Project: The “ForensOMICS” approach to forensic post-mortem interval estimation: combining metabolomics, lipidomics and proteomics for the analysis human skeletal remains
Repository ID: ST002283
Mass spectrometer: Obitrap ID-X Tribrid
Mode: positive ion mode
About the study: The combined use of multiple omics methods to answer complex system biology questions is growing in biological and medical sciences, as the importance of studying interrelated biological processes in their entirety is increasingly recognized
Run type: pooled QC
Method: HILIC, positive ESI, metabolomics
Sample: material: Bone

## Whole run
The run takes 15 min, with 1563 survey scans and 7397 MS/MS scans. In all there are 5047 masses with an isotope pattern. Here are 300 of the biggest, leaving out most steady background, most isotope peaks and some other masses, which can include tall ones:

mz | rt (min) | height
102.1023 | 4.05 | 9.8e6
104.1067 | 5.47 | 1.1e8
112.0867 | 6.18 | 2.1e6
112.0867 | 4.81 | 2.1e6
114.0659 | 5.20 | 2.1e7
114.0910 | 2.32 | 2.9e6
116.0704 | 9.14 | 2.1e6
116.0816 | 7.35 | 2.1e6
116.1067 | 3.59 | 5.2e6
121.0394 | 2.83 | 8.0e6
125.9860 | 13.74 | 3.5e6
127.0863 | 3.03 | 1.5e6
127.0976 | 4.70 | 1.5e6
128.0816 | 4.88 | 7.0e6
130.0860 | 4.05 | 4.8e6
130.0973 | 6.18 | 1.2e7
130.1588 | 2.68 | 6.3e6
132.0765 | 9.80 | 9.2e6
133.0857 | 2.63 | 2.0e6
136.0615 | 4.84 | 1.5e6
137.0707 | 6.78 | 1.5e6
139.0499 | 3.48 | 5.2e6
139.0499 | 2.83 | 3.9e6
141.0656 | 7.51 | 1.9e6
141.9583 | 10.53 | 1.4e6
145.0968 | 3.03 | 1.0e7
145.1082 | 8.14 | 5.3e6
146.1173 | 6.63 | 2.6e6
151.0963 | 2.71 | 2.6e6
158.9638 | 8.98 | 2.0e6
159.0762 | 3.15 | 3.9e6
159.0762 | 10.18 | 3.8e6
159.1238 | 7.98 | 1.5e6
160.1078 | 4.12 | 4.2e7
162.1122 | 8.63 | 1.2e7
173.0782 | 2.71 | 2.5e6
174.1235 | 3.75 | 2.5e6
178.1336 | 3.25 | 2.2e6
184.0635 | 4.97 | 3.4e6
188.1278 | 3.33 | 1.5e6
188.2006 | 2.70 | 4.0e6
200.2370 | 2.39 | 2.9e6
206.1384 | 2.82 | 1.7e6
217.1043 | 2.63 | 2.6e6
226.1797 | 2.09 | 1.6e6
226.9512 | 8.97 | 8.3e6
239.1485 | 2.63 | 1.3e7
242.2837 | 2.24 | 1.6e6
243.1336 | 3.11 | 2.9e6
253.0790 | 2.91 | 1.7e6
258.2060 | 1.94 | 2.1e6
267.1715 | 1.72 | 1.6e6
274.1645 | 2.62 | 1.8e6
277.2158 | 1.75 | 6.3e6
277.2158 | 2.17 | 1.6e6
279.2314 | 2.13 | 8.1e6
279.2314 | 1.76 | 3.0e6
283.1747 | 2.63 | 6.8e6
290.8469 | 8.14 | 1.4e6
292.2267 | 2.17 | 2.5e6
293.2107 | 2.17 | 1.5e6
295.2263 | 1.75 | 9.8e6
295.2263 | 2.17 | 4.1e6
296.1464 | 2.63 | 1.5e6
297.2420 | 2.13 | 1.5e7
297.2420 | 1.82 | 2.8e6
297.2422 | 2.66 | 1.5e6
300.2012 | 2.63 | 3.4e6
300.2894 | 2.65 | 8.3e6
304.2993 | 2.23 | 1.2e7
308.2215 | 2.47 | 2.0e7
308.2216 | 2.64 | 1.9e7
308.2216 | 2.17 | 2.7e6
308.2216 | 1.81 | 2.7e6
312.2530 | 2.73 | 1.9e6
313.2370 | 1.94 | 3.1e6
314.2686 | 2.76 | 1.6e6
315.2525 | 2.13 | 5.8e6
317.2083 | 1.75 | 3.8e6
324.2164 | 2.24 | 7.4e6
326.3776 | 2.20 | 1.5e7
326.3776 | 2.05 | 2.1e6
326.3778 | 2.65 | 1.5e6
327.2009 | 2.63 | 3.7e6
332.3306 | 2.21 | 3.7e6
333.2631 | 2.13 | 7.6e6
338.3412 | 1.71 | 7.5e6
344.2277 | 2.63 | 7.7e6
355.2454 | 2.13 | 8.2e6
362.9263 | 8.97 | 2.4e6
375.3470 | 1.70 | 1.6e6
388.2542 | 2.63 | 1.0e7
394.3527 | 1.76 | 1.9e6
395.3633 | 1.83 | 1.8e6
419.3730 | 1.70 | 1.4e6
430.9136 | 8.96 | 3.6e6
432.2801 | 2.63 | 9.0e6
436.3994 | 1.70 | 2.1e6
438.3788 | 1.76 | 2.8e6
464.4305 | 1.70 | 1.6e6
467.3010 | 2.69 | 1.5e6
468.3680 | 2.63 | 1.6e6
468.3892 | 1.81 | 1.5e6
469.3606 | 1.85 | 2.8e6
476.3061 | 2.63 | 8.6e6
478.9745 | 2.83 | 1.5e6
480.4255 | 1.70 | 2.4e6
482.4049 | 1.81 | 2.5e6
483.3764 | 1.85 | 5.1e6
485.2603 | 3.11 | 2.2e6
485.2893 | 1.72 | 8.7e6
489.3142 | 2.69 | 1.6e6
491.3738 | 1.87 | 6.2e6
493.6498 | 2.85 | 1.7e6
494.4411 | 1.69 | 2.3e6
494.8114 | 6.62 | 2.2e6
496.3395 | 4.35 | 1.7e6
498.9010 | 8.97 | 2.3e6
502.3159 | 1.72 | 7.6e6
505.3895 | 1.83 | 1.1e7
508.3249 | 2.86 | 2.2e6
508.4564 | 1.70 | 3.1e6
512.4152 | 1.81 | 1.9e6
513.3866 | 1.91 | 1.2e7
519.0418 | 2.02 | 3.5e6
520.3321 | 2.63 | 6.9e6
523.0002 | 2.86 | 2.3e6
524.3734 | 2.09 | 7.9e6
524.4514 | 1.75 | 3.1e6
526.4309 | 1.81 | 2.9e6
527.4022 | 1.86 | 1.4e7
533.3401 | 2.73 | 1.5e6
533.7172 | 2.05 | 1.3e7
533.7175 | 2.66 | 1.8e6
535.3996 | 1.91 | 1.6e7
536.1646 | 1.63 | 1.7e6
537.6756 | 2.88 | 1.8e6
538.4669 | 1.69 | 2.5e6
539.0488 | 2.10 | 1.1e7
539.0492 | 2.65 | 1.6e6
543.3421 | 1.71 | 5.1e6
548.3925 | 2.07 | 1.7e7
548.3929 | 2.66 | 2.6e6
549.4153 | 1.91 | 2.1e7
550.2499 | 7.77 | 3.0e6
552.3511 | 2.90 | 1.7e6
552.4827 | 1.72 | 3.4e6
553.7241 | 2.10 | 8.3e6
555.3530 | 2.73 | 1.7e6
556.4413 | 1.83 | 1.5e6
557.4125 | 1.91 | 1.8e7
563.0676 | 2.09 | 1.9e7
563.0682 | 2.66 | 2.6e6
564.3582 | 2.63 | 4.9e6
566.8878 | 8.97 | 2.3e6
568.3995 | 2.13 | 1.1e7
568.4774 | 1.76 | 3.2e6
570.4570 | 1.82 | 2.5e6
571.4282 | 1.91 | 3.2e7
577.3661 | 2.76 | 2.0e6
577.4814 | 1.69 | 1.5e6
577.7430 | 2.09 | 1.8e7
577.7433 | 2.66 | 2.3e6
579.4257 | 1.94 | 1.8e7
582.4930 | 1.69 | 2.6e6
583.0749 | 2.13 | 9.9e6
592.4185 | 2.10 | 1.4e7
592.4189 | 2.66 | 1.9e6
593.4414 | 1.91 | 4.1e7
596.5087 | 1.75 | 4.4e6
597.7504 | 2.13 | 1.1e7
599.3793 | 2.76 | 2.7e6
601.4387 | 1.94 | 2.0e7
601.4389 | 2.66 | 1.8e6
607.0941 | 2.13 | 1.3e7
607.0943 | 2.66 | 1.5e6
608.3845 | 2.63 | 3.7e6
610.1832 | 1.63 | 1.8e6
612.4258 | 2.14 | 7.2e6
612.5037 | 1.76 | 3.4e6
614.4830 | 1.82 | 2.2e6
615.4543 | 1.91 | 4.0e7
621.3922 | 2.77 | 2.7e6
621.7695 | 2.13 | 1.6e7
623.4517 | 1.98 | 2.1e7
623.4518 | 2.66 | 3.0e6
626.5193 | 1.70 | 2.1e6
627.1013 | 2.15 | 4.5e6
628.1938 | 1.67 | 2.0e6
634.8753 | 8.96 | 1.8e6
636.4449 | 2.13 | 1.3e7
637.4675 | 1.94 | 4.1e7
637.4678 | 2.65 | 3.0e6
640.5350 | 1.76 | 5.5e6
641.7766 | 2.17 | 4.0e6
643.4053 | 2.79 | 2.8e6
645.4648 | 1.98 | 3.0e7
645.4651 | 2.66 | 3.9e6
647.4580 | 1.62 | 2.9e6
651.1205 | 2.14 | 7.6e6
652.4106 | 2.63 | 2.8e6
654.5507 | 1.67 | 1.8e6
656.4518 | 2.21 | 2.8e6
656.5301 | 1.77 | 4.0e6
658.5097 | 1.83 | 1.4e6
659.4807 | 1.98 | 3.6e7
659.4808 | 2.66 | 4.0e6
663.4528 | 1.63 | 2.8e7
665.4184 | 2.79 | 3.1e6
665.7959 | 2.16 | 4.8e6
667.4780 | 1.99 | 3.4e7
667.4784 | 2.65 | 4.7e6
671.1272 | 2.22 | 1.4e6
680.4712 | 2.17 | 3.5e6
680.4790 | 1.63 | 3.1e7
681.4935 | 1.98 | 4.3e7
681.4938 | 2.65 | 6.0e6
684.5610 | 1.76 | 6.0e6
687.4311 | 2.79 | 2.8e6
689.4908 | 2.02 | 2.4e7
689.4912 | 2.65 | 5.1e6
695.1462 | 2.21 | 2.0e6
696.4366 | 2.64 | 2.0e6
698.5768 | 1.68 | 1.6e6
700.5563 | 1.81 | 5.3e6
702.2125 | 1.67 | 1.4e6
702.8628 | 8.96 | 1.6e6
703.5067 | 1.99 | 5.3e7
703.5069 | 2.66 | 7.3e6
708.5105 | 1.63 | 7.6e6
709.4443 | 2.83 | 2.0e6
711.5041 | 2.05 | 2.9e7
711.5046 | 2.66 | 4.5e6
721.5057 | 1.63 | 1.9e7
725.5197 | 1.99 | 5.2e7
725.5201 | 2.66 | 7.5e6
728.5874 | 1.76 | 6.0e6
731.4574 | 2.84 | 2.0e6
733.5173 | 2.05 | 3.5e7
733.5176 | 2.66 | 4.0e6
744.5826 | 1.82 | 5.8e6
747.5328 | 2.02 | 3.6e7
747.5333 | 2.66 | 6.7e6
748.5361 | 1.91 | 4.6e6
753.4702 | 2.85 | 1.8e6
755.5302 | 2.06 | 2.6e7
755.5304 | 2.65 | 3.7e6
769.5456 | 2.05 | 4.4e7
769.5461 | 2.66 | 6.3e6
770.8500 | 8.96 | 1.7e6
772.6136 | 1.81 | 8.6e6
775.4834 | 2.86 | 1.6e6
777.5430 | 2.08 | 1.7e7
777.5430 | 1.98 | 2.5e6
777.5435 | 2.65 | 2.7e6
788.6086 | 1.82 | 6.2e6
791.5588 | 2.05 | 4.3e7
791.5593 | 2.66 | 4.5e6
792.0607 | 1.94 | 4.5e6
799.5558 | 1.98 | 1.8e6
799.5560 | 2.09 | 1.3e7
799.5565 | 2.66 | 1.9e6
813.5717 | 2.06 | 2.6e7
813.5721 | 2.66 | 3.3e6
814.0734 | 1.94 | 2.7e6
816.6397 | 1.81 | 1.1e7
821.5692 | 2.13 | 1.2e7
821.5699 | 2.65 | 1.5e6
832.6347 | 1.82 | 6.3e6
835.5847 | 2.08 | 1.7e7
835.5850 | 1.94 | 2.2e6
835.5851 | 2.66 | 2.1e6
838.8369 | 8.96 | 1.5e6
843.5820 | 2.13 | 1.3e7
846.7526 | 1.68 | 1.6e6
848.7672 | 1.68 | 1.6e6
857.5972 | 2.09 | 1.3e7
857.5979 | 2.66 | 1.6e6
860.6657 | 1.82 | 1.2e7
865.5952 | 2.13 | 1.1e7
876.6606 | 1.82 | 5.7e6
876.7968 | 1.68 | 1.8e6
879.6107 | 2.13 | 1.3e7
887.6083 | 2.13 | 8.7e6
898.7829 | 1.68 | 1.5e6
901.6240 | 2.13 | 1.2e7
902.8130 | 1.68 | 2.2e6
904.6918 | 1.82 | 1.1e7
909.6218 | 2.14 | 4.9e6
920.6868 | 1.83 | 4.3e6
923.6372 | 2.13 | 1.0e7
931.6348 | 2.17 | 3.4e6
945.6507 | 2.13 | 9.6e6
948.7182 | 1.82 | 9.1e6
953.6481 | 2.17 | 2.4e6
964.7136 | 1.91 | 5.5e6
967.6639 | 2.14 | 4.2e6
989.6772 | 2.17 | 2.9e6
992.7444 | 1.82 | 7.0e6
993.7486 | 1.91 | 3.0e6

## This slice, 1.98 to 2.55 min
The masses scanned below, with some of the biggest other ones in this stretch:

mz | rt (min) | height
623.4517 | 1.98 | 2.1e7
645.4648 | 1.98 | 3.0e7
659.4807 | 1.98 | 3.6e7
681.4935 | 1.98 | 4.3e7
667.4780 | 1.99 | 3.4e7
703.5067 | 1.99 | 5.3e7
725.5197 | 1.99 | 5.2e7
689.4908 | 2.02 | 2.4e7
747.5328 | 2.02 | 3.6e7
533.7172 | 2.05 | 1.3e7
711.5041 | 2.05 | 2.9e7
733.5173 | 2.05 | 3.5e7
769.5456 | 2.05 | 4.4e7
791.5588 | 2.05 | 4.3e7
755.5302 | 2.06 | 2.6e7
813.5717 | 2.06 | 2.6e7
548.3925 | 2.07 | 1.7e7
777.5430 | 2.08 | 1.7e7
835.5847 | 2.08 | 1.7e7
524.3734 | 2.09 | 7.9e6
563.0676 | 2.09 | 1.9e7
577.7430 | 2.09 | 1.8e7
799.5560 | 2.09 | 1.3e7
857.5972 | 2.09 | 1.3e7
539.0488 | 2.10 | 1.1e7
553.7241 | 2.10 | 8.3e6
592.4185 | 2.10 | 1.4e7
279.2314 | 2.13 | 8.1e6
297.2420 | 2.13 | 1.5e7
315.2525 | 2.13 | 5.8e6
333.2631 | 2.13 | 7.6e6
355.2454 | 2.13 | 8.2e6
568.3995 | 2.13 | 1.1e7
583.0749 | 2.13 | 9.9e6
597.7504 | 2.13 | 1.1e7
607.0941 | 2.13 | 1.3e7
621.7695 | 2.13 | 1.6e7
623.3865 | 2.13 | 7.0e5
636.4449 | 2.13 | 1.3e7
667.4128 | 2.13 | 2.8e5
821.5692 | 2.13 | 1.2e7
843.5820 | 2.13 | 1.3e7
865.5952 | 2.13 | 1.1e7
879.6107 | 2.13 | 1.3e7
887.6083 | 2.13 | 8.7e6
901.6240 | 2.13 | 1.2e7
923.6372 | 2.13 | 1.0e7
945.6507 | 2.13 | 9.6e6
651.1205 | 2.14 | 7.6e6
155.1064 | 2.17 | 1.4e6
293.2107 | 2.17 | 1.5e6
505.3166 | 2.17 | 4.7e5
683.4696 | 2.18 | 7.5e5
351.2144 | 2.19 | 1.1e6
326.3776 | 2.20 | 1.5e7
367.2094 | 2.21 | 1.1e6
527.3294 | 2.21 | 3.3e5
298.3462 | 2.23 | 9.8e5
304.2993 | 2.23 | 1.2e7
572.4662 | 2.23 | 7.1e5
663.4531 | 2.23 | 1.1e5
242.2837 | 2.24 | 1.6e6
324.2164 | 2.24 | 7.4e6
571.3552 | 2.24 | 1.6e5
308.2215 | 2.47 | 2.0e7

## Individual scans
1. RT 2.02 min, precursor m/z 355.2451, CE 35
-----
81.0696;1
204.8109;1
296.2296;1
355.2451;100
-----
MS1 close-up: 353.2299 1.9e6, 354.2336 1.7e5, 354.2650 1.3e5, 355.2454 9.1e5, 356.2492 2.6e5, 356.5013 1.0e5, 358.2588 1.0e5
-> Ion formula C18H36NaO5+; adduct and structure open. Another ion of the same compound would help confirm this.

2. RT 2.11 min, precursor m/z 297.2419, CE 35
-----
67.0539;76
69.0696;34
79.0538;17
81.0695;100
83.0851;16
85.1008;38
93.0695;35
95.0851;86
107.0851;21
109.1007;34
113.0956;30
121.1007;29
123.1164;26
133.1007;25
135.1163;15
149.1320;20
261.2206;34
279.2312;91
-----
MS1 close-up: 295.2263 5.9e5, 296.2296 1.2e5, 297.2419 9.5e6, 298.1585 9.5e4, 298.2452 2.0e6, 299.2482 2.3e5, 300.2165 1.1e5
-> Ion formula C18H33O3+; adduct and structure open.
Assigned peaks:
  279.2312 C18H31O2+ (loss of H2O)
  261.2206 C18H29O+ (loss of 2 H2O)
  149.1320 C11H17+
  135.1163 C10H15+
  133.1007 C10H13+
  123.1164 C9H15+
  121.1007 C9H13+
  113.0956 C7H13O+
  109.1007 C8H13+
  107.0851 C8H11+
  95.0851 C7H11+
  93.0695 C7H9+
  85.1008 C6H13+
  83.0851 C6H11+
  81.0695 C6H9+
  79.0538 C6H7+
  69.0696 C5H9+
  67.0539 C5H7+

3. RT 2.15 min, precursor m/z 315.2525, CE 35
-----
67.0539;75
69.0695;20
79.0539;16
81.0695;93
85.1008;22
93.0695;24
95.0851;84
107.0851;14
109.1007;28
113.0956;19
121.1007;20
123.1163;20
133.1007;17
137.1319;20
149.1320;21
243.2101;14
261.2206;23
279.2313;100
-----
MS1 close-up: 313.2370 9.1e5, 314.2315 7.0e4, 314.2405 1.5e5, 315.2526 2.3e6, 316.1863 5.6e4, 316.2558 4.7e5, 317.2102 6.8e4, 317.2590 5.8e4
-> Likely formula C18H34O4 ([M+H]+, ion C18H35O4+). Class: Fatty Acyls.
Assigned peaks:
  279.2313 C18H31O2+ (loss of 2 H2O)
  261.2206 C18H29O+ (loss of 3 H2O)
  243.2101 C18H27+
  149.1320 C11H17+
  137.1319 C10H17+
  133.1007 C10H13+
  123.1163 C9H15+
  121.1007 C9H13+
  113.0956 C7H13O+
  109.1007 C8H13+
  107.0851 C8H11+
  95.0851 C7H11+
  93.0695 C7H9+
  85.1008 C6H13+
  81.0695 C6H9+
  79.0539 C6H7+
  69.0695 C5H9+
  67.0539 C5H7+

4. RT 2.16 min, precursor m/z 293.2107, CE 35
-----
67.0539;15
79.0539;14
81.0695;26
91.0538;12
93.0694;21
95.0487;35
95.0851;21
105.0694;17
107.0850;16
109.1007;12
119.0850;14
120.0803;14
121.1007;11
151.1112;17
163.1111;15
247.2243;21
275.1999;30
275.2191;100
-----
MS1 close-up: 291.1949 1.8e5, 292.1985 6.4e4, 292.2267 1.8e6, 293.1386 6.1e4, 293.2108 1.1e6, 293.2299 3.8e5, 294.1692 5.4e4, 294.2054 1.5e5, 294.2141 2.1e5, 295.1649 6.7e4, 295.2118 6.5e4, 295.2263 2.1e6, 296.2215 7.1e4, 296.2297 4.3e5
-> Neutral losses: H2O to 275.1999.

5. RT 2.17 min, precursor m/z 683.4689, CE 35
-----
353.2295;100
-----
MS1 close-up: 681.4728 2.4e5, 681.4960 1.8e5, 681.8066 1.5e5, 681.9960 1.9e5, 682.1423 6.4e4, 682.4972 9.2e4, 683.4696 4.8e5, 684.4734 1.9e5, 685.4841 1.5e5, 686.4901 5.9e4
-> Tentatively the lipid FA 18:1;O3 (C18H34O5, [2M+Na]+). Another ion of the same compound would help confirm this.
Assigned peaks:
  353.2295 C18H34NaO5+

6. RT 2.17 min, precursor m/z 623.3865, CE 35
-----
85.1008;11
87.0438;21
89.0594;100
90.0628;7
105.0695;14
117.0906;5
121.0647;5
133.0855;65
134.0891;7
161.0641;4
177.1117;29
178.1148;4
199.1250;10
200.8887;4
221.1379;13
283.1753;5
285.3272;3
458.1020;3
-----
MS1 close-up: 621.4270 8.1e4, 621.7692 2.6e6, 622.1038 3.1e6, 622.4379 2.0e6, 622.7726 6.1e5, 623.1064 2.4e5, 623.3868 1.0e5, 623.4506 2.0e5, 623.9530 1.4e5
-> Unassigned. The spectrum may be mixed.

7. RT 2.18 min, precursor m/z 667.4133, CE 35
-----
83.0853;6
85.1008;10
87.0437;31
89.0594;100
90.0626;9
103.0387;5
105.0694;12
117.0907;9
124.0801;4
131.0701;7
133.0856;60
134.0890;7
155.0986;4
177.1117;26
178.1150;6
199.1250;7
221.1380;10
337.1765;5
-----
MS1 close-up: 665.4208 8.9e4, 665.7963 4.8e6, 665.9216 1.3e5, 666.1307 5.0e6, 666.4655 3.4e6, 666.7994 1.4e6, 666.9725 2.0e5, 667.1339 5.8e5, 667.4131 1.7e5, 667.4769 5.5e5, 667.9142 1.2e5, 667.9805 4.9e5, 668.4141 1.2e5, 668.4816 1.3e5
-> Not annotated. The spectrum may be mixed.

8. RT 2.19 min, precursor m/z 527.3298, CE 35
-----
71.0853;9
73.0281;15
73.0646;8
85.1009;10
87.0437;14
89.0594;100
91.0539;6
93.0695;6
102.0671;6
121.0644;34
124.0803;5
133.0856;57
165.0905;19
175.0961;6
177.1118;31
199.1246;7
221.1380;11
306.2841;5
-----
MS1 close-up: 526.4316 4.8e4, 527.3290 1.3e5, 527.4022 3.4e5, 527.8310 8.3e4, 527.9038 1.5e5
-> Unknown. The spectrum may be mixed.

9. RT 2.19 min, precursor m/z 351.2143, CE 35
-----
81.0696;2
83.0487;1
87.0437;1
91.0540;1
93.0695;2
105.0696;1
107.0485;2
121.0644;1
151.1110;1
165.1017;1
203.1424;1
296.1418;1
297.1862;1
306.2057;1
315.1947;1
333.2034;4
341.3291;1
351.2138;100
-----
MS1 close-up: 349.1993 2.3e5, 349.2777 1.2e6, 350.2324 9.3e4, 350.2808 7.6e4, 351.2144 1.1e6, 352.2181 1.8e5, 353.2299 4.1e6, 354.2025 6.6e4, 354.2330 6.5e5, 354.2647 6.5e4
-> Tentative composition C18H32NaO5+. Another ion of the same compound would help confirm this.
Assigned peaks:
  351.2138 precursor
  333.2034 C18H30NaO4+ (loss of H2O)
  151.1110 C10H15O+
  121.0644 C8H9O+
  107.0485 C7H7O+
  105.0696 C8H9+
  93.0695 C7H9+
  91.0540 C7H7+
  87.0437 C4H7O2+
  83.0487 C5H7O+
  81.0696 C6H9+

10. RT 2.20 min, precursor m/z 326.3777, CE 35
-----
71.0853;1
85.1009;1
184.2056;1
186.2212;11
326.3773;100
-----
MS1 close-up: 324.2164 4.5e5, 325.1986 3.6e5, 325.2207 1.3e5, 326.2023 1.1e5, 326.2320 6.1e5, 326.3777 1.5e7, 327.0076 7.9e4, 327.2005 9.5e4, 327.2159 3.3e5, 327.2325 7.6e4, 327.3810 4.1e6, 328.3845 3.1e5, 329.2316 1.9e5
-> Tentatively Didecyl-dimethylammonium, CCCCCCCCCC[N+](C)(C)CCCCCCCCCC or a related isomer (C22H48N, [M]+). Class: Organonitrogen compounds.
Assigned peaks:
  326.3773 precursor
  186.2212 C12H28N+
  184.2056 C12H26N+
  85.1009 C6H13+
  71.0853 C5H11+

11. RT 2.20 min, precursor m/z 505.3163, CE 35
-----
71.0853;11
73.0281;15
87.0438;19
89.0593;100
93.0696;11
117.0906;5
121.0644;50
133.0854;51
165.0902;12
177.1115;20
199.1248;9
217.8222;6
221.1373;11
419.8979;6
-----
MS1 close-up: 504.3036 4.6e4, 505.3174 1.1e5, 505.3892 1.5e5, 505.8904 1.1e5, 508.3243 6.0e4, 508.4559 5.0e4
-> Formula candidates: C29H45O7+, score 0.27. The spectrum may be mixed.

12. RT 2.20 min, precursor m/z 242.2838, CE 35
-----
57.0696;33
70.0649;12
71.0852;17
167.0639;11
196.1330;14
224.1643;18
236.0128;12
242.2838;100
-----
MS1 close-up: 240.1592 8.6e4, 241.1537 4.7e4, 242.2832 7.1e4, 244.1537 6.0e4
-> Ion formula C16H36N+; adduct and structure open.

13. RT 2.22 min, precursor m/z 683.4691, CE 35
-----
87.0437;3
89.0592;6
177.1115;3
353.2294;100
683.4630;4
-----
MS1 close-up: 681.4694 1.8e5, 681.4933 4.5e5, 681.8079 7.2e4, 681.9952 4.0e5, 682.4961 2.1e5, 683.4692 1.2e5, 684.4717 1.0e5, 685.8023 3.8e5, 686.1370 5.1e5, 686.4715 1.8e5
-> Tentative composition C36H68NaO10+.
Assigned peaks:
  683.4630 precursor
  353.2294 C18H34NaO5+

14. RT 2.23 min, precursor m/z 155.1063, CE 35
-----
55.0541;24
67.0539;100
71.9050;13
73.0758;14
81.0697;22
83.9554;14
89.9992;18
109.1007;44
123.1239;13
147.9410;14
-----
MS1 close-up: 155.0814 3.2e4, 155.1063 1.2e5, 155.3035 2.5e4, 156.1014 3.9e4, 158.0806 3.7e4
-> Likely formula C9H14O2 ([M+H]+, ion C9H15O2+).
Assigned peaks:
  109.1007 C8H13+ (loss of CH2O2)
  81.0697 C6H9+ (loss of C3H6O2)
  67.0539 C5H7+ (loss of C4H8O2)
  55.0541 C4H7+

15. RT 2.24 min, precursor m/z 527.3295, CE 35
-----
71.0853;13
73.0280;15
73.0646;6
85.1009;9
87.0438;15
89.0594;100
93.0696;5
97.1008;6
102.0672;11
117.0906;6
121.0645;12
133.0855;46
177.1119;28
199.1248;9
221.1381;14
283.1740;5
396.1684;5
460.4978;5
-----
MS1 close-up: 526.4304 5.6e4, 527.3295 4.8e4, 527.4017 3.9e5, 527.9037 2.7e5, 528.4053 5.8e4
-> Unassigned. The spectrum may be mixed.

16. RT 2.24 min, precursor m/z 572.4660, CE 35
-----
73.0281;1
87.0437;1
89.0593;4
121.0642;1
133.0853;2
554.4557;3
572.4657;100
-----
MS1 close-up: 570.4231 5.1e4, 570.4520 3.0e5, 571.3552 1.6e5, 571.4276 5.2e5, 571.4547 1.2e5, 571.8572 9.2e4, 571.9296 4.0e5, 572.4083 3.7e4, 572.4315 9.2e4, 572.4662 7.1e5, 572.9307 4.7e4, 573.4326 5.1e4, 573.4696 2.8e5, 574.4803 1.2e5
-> Tentative composition C36H62NO4+.
Assigned peaks:
  572.4657 precursor
  554.4557 C36H60NO3+ (loss of H2O)
  121.0642 C8H9O+
  87.0437 C4H7O2+
  73.0281 C3H5O2+

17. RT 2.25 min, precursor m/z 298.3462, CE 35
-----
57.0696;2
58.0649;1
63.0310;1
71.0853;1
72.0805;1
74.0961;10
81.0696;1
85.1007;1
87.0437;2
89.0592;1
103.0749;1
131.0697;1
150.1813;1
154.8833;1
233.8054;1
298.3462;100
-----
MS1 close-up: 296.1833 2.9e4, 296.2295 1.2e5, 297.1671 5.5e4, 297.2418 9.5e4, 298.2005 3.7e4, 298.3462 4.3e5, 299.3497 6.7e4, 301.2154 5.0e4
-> Ion formula C20H44N+; adduct and structure open. Class: Organonitrogen compounds.
Assigned peaks:
  298.3462 precursor
  85.1007 C6H13+
  74.0961 C4H12N+
  72.0805 C4H10N+
  71.0853 C5H11+
  58.0649 C3H8N+
  57.0696 C4H9+

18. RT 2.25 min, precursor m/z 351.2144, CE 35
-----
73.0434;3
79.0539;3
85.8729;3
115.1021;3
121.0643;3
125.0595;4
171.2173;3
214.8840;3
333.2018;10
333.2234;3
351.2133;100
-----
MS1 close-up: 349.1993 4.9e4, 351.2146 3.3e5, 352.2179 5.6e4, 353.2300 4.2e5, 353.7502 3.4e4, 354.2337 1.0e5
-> Tentative composition C18H32NaO5+. Another ion of the same compound would help confirm this.
Assigned peaks:
  351.2133 precursor
  333.2018 C18H30NaO4+ (loss of H2O)
  125.0595 C7H9O2+
  121.0643 C8H9O+
  79.0539 C6H7+

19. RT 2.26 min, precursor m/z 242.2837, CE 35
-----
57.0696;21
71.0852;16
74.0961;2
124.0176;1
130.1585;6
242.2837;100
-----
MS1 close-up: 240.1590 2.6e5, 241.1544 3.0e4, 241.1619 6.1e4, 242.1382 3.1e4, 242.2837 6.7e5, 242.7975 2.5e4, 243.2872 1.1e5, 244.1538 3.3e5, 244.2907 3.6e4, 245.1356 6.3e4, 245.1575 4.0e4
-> Ion formula C16H36N+; adduct and structure open. Class: Organonitrogen compounds.
Assigned peaks:
  242.2837 precursor
  130.1585 C8H20N+
  74.0961 C4H12N+
  71.0852 C5H11+
  57.0696 C4H9+

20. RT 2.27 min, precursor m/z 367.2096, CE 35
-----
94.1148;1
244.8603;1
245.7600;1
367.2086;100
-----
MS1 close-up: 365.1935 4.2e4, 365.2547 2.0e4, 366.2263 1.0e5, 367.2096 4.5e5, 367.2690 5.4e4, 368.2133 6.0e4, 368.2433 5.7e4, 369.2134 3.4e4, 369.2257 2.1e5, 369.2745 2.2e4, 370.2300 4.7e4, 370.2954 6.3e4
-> Tentative composition C18H32NaO6+. A better scan would help confirm this.

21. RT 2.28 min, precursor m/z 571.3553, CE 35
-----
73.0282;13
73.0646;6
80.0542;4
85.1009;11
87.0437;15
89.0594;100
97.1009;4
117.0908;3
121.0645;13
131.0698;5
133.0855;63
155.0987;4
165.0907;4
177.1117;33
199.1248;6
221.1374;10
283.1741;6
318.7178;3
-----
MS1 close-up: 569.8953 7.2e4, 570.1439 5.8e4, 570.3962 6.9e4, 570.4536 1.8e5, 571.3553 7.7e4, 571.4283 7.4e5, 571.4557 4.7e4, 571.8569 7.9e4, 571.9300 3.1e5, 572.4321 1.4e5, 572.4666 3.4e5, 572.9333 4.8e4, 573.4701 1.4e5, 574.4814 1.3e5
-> Not annotated. The spectrum may be mixed.

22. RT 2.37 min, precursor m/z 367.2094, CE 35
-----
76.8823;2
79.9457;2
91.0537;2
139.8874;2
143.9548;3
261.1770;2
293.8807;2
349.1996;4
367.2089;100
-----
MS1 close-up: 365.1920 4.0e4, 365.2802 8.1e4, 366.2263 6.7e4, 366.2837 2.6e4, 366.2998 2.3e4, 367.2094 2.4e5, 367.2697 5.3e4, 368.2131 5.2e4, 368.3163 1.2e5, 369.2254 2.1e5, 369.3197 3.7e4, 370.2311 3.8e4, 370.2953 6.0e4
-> Tentative composition C18H32NaO6+. A better scan would help confirm this.

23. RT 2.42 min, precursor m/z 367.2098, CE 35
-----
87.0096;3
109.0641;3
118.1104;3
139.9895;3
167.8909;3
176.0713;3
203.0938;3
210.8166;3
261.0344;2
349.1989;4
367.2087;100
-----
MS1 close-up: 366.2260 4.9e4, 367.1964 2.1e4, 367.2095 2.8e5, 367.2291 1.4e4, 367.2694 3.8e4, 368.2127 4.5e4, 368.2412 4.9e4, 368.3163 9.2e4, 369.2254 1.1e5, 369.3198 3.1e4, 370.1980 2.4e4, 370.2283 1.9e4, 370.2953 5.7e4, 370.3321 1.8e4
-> Tentative composition C18H32NaO6+. A better scan would help confirm this.

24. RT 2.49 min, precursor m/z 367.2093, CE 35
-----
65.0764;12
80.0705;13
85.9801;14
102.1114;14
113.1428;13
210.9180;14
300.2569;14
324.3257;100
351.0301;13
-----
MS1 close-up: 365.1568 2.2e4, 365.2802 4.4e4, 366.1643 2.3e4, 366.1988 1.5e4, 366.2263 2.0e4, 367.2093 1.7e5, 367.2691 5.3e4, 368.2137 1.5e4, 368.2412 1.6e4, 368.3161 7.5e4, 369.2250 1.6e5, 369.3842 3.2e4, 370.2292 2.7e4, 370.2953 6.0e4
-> Tentative composition C18H32NaO6+. A better scan would help confirm this. Much of the strong signal is not assigned to this ion.

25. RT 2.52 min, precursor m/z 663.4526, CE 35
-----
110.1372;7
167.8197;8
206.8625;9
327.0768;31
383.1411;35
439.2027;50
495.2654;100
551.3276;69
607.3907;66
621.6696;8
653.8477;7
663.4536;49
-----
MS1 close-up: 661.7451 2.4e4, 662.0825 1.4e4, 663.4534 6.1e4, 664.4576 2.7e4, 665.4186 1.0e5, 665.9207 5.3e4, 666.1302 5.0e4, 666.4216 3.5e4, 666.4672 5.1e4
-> Formula C42H63O4P, ion [M+H]+. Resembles Tris(2,4-di-tert-butylphenyl)phosphate (CC(C)(C)c1ccc(OP(=O)(Oc2ccc(C(C)(C)C)cc2C(C)(C)C)Oc2ccc(C(C)(C)C)cc2C(C)(C)C)c(C(C)(C)C)c1) but not peak for peak; possibly an isomer. Belongs to Organic acids and derivatives / Organic phosphoric acids and derivatives.
Assigned peaks:
  663.4536 precursor
  607.3907 C38H56O4P+ (loss of C4H8)
  551.3276 C34H48O4P+
  495.2654 C30H40O4P+
  439.2027 C26H32O4P+

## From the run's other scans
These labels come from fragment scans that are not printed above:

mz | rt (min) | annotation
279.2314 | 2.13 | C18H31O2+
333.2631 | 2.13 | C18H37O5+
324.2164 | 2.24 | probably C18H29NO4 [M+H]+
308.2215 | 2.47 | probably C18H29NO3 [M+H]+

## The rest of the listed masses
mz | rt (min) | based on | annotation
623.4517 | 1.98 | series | likely a PEG-type polymer or detergent, one of a series with steps of C2H4O
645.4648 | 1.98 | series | likely a PEG-type polymer or detergent, one of a series with steps of C2H4O
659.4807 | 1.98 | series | likely a PEG-type polymer or detergent, one of a series with steps of C2H4O
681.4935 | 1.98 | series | likely a PEG-type polymer or detergent, one of a series with steps of C2H4O
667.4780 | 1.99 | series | likely a PEG-type polymer or detergent, one of a series with steps of C2H4O
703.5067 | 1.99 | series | likely a PEG-type polymer or detergent, one of a series with steps of C2H4O
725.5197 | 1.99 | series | likely a PEG-type polymer or detergent, one of a series with steps of C2H4O
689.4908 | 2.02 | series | likely a PEG-type polymer or detergent, one of a series with steps of C2H4O
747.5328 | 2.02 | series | likely a PEG-type polymer or detergent, one of a series with steps of C2H4O
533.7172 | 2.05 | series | likely a PEG-type polymer or detergent, one of a series with steps of C2H4O
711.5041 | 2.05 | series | likely a PEG-type polymer or detergent, one of a series with steps of C2H4O
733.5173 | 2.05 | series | likely a PEG-type polymer or detergent, one of a series with steps of C2H4O
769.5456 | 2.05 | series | likely a PEG-type polymer or detergent, one of a series with steps of C2H4O
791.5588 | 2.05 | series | likely a PEG-type polymer or detergent, one of a series with steps of C2H4O
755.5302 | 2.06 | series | likely a PEG-type polymer or detergent, one of a series with steps of C2H4O
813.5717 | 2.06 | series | likely a PEG-type polymer or detergent, one of a series with steps of C2H4O
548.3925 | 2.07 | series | likely a PEG-type polymer or detergent, one of a series with steps of C2H4O
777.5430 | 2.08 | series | likely a PEG-type polymer or detergent, one of a series with steps of C2H4O
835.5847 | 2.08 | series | likely a PEG-type polymer or detergent, one of a series with steps of C2H4O
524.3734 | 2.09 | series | likely a PEG-type polymer or detergent, one of a series with steps of C2H4O
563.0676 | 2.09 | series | likely a PEG-type polymer or detergent, one of a series with steps of C2H4O
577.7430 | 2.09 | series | likely a PEG-type polymer or detergent, one of a series with steps of C2H4O
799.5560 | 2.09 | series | likely a PEG-type polymer or detergent, one of a series with steps of C2H4O
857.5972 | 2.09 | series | likely a PEG-type polymer or detergent, one of a series with steps of C2H4O
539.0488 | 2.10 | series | likely a PEG-type polymer or detergent, one of a series with steps of C2H4O
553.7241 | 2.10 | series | likely a PEG-type polymer or detergent, one of a series with steps of C2H4O
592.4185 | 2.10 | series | likely a PEG-type polymer or detergent, one of a series with steps of C2H4O
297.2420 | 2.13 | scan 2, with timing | probably [M+H-2H2O]+ of the molecule that gives 333.2631 (C18H36O5)
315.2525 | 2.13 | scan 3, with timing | probably [M+H-H2O]+ of the molecule that gives 333.2631 (C18H36O5)
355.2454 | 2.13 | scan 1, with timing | probably [M+Na]+ of the molecule that gives 333.2631 (C18H36O5)
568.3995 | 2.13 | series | likely a PEG-type polymer or detergent, one of a series with steps of C2H4O
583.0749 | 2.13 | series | likely a PEG-type polymer or detergent, one of a series with steps of C2H4O
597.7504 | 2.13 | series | likely a PEG-type polymer or detergent, one of a series with steps of C2H4O
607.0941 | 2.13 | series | likely a PEG-type polymer or detergent, one of a series with steps of C2H4O
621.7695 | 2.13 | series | likely a PEG-type polymer or detergent, one of a series with steps of C2H4O
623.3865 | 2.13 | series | likely a PEG-type polymer or detergent, one of a series with steps of C2H4O
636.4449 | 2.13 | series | likely a PEG-type polymer or detergent, one of a series with steps of C2H4O
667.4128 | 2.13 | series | likely a PEG-type polymer or detergent, one of a series with steps of C2H4O
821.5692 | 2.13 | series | likely a PEG-type polymer or detergent, one of a series with steps of C2H4O
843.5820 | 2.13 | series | likely a PEG-type polymer or detergent, one of a series with steps of C2H4O
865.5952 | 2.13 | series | likely a PEG-type polymer or detergent, one of a series with steps of C2H4O
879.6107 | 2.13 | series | likely a PEG-type polymer or detergent, one of a series with steps of C2H4O
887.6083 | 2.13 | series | likely a PEG-type polymer or detergent, one of a series with steps of C2H4O
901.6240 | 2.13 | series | likely a PEG-type polymer or detergent, one of a series with steps of C2H4O
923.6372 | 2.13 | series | likely a PEG-type polymer or detergent, one of a series with steps of C2H4O
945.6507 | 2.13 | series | likely a PEG-type polymer or detergent, one of a series with steps of C2H4O
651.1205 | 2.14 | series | likely a PEG-type polymer or detergent, one of a series with steps of C2H4O
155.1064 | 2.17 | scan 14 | probably C9H14O2 [M+H]+
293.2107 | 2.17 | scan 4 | no label
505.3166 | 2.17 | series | likely a PEG-type polymer or detergent, one of a series with steps of C2H4O
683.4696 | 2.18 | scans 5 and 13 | tentatively FA 18:1;O3, C18H34O5 [2M+Na]+
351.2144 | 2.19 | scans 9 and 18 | tentatively C18H32NaO5+
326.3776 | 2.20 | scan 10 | tentatively Didecyl-dimethylammonium or an isomer, C22H48N [M]+, usually a lab contaminant
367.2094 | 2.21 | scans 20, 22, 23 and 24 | tentatively C18H32NaO6+
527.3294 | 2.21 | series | likely a PEG-type polymer or detergent, one of a series with steps of C2H4O
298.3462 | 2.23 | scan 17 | C20H44N+
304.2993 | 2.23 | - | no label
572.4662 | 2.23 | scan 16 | tentatively C36H62NO4+
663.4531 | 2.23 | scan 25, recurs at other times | tentatively Tris(2,4-di-tert-butylphenyl)phosphate or an isomer, C42H63O4P [M+H]+, usually a lab contaminant (perhaps background, or a peak's tail)
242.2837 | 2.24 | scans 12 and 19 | probably C16H36N+
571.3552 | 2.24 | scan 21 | no label

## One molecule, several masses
- At 2.13 min, 4 masses probably come from one molecule, C18H36O5: 333.2631 [M+H]+, 355.2454 [M+Na]+, 315.2525 [M+H-H2O]+ and 297.2420 [M+H-2H2O]+.